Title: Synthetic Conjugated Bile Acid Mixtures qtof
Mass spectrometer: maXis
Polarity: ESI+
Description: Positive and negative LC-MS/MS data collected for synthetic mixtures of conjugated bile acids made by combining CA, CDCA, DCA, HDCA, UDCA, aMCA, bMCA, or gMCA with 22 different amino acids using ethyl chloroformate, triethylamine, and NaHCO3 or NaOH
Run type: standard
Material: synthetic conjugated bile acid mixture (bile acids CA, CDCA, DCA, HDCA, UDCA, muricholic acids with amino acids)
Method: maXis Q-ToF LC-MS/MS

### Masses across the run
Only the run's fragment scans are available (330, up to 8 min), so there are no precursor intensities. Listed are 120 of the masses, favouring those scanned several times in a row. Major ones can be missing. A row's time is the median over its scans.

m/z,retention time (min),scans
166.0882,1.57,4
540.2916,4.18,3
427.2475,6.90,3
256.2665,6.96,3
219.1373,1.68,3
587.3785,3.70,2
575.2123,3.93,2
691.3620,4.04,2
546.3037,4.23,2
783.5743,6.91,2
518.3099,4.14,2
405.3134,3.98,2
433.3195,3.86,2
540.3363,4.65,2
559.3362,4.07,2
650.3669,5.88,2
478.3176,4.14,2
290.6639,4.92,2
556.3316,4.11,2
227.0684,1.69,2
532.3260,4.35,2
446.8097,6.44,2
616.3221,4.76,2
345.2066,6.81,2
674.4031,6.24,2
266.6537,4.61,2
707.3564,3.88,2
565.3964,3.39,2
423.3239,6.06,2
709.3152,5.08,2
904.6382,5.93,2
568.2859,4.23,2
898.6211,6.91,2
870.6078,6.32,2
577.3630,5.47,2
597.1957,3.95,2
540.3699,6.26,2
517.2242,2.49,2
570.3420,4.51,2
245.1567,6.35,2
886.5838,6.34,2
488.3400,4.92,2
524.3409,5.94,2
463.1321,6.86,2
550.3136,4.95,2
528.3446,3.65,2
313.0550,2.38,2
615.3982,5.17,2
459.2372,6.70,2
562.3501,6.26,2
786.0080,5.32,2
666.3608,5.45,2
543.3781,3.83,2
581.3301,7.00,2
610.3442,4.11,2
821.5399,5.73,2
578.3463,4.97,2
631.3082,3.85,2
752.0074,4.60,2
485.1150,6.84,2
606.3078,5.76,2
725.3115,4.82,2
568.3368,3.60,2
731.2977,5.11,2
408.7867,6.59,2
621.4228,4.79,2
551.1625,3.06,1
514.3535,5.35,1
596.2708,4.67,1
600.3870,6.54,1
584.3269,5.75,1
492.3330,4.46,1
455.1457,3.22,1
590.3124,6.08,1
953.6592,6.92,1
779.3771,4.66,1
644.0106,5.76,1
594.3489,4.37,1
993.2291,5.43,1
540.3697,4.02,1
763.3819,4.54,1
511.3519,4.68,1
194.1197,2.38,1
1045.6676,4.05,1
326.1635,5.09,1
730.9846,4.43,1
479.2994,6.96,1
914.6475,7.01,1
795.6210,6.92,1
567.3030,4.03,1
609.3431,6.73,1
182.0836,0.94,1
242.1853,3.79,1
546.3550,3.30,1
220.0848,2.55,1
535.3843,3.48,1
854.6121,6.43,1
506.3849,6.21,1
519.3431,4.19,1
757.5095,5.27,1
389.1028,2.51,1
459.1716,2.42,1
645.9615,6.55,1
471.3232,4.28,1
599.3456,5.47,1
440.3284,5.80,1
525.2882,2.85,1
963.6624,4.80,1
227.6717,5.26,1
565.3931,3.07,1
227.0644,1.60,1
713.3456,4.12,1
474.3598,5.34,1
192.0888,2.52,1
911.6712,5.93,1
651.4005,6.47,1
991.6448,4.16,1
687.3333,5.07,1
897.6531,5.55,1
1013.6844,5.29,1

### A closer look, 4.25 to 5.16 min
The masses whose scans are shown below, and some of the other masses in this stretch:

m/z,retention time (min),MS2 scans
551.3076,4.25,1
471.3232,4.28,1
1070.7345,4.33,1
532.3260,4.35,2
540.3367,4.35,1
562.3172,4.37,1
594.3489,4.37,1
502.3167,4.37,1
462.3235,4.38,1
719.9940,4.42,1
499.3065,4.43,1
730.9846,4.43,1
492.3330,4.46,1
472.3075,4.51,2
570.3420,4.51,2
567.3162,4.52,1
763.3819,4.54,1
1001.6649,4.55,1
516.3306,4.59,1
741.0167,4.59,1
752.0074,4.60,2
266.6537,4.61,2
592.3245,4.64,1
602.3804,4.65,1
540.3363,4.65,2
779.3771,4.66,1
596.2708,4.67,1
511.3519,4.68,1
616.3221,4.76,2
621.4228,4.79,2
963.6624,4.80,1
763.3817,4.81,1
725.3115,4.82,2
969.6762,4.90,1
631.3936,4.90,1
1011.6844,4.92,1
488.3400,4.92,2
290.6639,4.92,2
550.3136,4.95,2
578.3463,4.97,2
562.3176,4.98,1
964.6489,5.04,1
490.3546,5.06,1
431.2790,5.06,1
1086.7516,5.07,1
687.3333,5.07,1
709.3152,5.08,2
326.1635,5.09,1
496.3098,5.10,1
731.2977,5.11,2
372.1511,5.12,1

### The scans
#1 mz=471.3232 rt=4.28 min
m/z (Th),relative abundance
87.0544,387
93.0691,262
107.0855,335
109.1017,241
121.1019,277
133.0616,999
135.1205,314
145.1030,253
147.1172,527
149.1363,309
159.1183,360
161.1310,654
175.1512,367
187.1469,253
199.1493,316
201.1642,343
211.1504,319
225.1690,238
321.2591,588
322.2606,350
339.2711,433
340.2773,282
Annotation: The ion is C28H43N2O4+. (p = 0.99).
Peak assignments: 107.0855 C8H11+; 109.1017 C8H13+; 121.1019 C9H13+; 133.0616 C4H9N2O3+; 147.1172 C11H15+; 159.1183 C12H15+; 199.1493 C15H19+; 201.1642 C15H21+; 321.2591 C24H33+; 340.2773 C24H36O+•

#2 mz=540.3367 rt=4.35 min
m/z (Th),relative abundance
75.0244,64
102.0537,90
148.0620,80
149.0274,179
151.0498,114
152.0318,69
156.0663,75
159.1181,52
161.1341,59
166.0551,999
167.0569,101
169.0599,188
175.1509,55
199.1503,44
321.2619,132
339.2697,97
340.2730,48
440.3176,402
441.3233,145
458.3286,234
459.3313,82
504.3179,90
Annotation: C29H50NO6S+; most likely C29H49NO6S as [M+H]+. No structure assigned. (p = 0.88).
Peak assignments: 148.0620 C5H10NO4+; 149.0274 C5H9O3S+; 156.0663 C7H10NO3+; 159.1181 C12H15+; 161.1341 C12H17+; 321.2619 C21H37S+; 440.3176 C28H42NO3+; 458.3286 C28H44NO4+; 504.3179 C29H46NO4S+ (2 H2O lost)

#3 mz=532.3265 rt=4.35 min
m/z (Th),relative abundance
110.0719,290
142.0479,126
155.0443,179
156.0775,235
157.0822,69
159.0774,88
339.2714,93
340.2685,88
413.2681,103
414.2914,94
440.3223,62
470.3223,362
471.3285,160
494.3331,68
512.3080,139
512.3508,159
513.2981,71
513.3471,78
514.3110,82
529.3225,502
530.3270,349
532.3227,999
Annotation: By mass alone: 159.0774 C6H11N2O3+, 156.0775 C6H10N3O2+.

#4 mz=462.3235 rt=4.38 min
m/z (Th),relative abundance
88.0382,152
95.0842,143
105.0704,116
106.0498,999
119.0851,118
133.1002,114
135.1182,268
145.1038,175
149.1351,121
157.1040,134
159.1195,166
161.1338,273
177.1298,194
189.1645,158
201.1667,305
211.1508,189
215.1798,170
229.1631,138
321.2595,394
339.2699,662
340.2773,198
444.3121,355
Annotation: The ion is C27H44NO5+. (p = 1.00).
Peak assignments: 105.0704 C8H9+; 106.0498 C3H8NO3+; 119.0851 C9H11+; 135.1182 C10H15+; 161.1338 C12H17+; 189.1645 C14H21+; 215.1798 C16H23+; 321.2595 C24H33+; 340.2773 C24H36O+•; 444.3121 C27H42NO4+ (H2O lost)

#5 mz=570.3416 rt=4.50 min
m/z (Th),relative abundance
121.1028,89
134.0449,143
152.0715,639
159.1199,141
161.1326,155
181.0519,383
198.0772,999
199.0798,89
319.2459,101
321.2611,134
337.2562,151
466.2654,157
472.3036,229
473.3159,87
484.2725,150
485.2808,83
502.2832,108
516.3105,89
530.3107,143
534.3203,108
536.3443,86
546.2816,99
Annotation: The ion is C33H48NO7+. This scan alone may not settle the call. (p = 0.97).
Peak assignments: 134.0449 C4H8NO4+; 152.0715 C8H10NO2+; 161.1326 C12H17+; 198.0772 C9H12NO4+; 484.2725 C28H38NO6+ (C5H10O lost); 502.2832 C28H40NO7+ (C5H8 lost)
Candidates for C33H47NO7 [M+H]+, with the chance of each: 8% CC(CCC(=O)NC(Cc1ccc(O)c(O)c1)C(=O)O)C1CCC2C3CCC4CC(O)CCC4(C)C3CC(=O)C12C (in silico); 6% CC(CCC(=O)NC(Cc1ccc(O)c(O)c1)C(=O)O)C1CCC2C3C(O)CC4CC(=O)CCC4(C)C3CCC12C (in silico); 3% CC(CCC(=O)NC(Cc1ccc(O)c(O)c1)C(=O)O)C1CCC2C3C(=O)CC4CC(O)CCC4(C)C3CCC12C (in silico); 83% none of these

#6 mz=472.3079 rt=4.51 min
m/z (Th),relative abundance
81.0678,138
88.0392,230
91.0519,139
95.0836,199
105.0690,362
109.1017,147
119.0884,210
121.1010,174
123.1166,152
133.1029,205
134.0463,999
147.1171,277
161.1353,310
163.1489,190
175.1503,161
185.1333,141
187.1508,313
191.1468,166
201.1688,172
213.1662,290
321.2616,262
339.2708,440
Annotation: Ion formula probably C28H42NO5+.

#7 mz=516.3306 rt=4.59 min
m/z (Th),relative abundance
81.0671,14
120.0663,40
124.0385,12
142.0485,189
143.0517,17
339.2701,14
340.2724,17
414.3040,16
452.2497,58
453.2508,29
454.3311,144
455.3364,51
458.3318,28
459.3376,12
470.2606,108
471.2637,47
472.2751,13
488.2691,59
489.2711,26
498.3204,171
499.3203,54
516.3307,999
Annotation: Neutral formula C28H47NO6 ([M+Na]+); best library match Thr-UDCA, SMILES CC(O)C(NC(=O)CCC(C)C1CCC2C3C(O)CC4CC(O)CCC4(C)C3CCC12C)C(=O)O. Could also be Thr-HDCA (CC(O)C(NC(=O)CCC(C)C1CCC2C3CC(O)C4CC(O)CCC4(C)C3CCC12C)C(=O)O).
Peak assignments: 120.0663 C4H10NO3+; 142.0485 C4H9NNaO3+; 414.3040 C26H40NO3+; 454.3311 C27H45NNaO3+ (CH2O3 lost); 498.3204 C28H45NNaO5+ (H2O lost); 516.3307 C28H47NNaO6+ (precursor)

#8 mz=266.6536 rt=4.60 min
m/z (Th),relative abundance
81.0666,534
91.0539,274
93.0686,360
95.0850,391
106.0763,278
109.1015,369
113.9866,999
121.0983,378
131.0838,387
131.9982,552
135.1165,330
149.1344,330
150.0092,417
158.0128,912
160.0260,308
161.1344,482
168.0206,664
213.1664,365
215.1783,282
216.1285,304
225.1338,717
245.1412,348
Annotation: Not annotated.

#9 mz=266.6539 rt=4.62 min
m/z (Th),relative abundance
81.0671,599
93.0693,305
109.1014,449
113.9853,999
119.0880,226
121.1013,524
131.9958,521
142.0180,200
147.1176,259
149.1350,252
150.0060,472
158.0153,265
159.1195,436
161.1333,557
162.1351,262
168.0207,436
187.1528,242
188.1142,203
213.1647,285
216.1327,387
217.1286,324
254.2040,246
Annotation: No confident match or formula.

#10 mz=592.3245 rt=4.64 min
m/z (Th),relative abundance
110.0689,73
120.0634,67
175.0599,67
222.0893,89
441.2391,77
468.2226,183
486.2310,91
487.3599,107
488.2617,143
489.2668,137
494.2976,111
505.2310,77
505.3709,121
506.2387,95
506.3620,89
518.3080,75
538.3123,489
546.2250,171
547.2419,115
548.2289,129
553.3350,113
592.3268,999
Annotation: The ion is C33H47NNaO7+. This ion alone may not settle the call.

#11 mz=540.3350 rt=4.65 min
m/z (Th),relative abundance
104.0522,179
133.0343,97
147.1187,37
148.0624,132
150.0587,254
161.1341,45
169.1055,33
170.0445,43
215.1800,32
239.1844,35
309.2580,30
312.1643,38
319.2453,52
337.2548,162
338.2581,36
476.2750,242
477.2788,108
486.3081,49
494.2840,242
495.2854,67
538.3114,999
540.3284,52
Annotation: The ion is C29H50NO6S+. Some main peaks are unassigned, so the spectrum may be mixed.

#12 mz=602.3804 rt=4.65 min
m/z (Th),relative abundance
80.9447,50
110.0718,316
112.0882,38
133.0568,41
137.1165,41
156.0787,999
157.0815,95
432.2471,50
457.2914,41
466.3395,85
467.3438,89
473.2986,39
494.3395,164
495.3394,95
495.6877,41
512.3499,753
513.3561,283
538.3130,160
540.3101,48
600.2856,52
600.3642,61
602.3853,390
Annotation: C33H52N3O7+; most likely C33H51N3O7 as [M+H]+. No structure assigned. (p = 0.89).
Peak assignments: 110.0718 C5H8N3+; 457.2914 C23H41N2O7+; 494.3395 C30H44N3O3+; 512.3499 C30H46N3O4+ (C3H6O3 lost); 540.3101 C30H42N3O6+; 602.3853 C33H52N3O7+ (precursor)

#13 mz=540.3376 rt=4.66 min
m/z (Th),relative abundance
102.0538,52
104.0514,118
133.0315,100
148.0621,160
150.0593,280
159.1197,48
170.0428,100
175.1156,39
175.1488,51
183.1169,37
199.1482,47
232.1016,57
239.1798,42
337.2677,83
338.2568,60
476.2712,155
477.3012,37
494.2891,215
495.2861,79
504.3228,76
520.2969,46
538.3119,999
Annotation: The ion is C29H50NO6S+. This scan alone may not settle the call. Some main peaks are unassigned, so the spectrum may be mixed.

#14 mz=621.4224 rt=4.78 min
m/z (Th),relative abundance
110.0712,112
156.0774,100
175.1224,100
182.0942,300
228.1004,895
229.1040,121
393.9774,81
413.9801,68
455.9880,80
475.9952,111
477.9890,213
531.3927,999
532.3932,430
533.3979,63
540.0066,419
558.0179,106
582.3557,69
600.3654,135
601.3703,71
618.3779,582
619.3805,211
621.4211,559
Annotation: By mass alone: 156.0774 C6H10N3O2+, 110.0712 C5H8N3+.

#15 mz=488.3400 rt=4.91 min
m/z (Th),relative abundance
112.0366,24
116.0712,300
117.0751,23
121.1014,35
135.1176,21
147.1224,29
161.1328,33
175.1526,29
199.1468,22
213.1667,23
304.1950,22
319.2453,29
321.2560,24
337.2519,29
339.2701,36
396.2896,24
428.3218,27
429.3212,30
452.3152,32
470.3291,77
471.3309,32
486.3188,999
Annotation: The ion is C29H46NO5+. This scan alone may not settle the call.

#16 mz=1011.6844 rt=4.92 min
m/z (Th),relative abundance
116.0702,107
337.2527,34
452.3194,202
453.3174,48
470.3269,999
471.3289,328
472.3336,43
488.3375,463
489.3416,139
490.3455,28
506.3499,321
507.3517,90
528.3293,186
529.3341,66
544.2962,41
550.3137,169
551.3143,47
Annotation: Ion formula probably C58H95N2O12+. (p = 0.81).
Peak assignments: 116.0702 C5H10NO2+; 452.3194 C29H42NO3+; 470.3269 C29H44NO4+; 488.3375 C29H46NO5+; 506.3499 C29H48NO6+

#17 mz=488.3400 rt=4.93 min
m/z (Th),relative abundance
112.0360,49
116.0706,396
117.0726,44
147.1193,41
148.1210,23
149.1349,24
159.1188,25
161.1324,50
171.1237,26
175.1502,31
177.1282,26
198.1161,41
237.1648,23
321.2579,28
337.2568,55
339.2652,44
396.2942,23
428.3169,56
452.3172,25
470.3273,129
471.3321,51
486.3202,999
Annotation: The ion is C29H46NO5+. This scan alone may not settle the call.

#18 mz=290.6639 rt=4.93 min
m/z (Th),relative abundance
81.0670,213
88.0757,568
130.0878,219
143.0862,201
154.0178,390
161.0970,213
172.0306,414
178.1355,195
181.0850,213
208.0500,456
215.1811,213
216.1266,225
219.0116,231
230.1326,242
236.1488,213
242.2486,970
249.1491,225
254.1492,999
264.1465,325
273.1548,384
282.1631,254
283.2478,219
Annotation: By mass alone: 88.0757 C4H10NO+.

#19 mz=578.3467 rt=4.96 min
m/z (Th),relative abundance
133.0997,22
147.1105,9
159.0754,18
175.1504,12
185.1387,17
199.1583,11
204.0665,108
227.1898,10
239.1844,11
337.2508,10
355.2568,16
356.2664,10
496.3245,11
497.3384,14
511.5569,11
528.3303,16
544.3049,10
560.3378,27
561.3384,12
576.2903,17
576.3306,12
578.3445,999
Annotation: [M+Na]+ of C33H49NO6; probably Tyr-CDCA, CC(CCC(=O)NC(Cc1ccc(O)cc1)C(=O)O)C1CCC2C3C(O)CC4CC(O)CCC4(C)C3CCC12C or a near isomer. This scan alone may not settle the call. (p = 0.82).
Peak assignments: 204.0665 C11H10NO3+; 337.2508 C22H34NaO+; 528.3303 C29H47NNaO6+ (C4H2 lost); 560.3378 C33H47NNaO5+ (H2O lost); 578.3445 C33H49NNaO6+ (precursor)
Candidates for C33H49NO6 [M+Na]+, with the chance of each: 12% Tyr-CDCA, CC(CCC(=O)NC(Cc1ccc(O)cc1)C(=O)O)C1CCC2C3C(O)CC4CC(O)CCC4(C)C3CCC12C; 5% Tyr-HDCA, CC(CCC(=O)NC(Cc1ccc(O)cc1)C(=O)O)C1CCC2C3CC(O)C4CC(O)CCC4(C)C3CCC12C (in silico); 83% none of these

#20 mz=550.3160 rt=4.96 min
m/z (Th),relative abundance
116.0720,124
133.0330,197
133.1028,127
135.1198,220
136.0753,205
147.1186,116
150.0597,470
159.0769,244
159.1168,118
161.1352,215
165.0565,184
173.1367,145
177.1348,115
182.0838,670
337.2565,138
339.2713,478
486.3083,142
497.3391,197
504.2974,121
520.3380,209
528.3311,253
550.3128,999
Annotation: By mass alone: 159.1168 C12H15+, 159.0769 C6H11N2O3+.

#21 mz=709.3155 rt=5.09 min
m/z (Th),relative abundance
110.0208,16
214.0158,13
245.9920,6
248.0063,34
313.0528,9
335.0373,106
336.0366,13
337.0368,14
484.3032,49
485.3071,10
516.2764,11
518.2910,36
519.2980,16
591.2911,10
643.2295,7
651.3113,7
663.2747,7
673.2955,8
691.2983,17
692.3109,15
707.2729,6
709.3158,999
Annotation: Ranked ion formulas (unconfirmed): C29H49N4O16+, score 0.12.

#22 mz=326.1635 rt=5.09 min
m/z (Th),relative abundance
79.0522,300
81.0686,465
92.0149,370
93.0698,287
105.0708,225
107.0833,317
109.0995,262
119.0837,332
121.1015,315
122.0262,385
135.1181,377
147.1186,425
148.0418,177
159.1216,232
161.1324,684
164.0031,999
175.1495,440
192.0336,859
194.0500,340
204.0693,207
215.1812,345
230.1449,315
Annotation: By mass alone: 161.1324 C12H17+, 135.1181 C10H15+, 121.1015 C9H13+, 105.0708 C8H9+, 93.0698 C7H9+.

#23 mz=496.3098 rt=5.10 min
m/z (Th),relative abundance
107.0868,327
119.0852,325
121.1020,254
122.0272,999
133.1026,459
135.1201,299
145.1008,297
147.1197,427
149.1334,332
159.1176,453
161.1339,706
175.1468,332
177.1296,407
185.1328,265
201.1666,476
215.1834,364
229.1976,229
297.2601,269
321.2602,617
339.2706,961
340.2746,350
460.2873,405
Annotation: [M+H]+ of C27H45NO5S; a weak lead is Cys-UDCA, CC(CCC(=O)NC(CS)C(=O)O)C1CCC2C3C(O)CC4CC(O)CCC4(C)C3CCC12C or something close to it. (p = 0.57).
Peak assignments: 107.0868 C8H11+; 119.0852 C9H11+; 121.1020 C9H13+; 122.0272 C3H8NO2S+; 133.1026 C10H13+; 149.1334 C11H17+; 159.1176 C12H15+; 161.1339 C12H17+; 185.1328 C14H17+; 215.1834 C13H27S+; 297.2601 C22H33+; 321.2602 C24H33+

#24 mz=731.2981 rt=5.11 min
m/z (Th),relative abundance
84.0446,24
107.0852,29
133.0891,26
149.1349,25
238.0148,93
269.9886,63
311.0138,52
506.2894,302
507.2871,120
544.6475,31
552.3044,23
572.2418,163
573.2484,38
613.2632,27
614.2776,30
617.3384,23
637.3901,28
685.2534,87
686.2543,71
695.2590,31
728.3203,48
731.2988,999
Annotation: By mass alone: 107.0852 C8H11+, 84.0446 C4H6NO+.

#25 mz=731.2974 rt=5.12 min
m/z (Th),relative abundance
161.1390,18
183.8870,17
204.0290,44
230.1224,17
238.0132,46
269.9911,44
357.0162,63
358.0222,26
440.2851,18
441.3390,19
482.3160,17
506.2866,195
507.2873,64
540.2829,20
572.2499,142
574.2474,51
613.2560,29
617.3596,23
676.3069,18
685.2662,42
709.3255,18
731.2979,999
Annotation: No confident match or formula.

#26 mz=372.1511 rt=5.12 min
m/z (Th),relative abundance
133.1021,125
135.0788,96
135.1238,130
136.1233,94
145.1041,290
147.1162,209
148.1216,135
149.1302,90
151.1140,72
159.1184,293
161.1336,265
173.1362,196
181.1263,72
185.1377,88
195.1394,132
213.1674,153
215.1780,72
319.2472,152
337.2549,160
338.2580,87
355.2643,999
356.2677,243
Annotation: By mass alone: 161.1336 C12H17+, 159.1184 C12H15+, 133.1021 C10H13+.

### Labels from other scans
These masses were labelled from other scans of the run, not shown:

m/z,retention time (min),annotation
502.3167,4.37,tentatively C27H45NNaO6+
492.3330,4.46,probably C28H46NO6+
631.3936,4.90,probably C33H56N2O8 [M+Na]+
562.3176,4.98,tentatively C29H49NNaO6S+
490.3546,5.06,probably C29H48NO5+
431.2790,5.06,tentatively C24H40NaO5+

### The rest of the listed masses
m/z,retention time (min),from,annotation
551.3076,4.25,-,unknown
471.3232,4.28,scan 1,C28H43N2O4+
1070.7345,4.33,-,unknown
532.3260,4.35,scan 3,unknown
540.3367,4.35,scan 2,probably C29H49NO6S [M+H]+
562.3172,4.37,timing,probably [M+Na]+ of the molecule that gives 540.3367 (C29H49NO6S)
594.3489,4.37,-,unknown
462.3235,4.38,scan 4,C27H44NO5+
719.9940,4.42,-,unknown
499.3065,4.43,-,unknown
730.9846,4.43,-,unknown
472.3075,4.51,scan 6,tentatively C28H42NO5+
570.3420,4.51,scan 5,probably C33H48NO7+
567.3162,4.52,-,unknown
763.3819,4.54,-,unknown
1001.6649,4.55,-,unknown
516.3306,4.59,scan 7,"putatively Thr-UDCA or an isomer, C28H47NO6 [M+Na]+"
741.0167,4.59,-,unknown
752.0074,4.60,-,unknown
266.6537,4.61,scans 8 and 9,unknown
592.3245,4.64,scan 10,probably C33H47NNaO7+
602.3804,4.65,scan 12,probably C33H51N3O7 [M+H]+
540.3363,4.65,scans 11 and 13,probably C29H50NO6S+ (the spectrum may be mixed)
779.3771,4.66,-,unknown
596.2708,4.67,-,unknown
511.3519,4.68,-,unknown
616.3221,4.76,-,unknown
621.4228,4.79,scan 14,unknown
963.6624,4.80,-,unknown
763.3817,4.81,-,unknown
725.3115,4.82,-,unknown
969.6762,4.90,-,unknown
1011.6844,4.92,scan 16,tentatively C58H95N2O12+
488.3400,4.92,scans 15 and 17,probably C29H46NO5+
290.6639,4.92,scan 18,unknown
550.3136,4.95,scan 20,unknown
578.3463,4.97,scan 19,"likely Tyr-CDCA or an isomer, C33H49NO6 [M+Na]+"
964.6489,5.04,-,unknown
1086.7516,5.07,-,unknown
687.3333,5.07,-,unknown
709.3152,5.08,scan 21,unknown
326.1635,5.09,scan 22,unknown
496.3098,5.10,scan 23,"tentatively Cys-UDCA or an isomer, C27H45NO5S [M+H]+"
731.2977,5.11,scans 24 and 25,unknown
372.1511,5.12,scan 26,unknown

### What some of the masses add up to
- At 4.35 min, 2 masses probably come from one molecule, C29H49NO6S: 540.3367 [M+H]+ and 562.3172 [M+Na]+.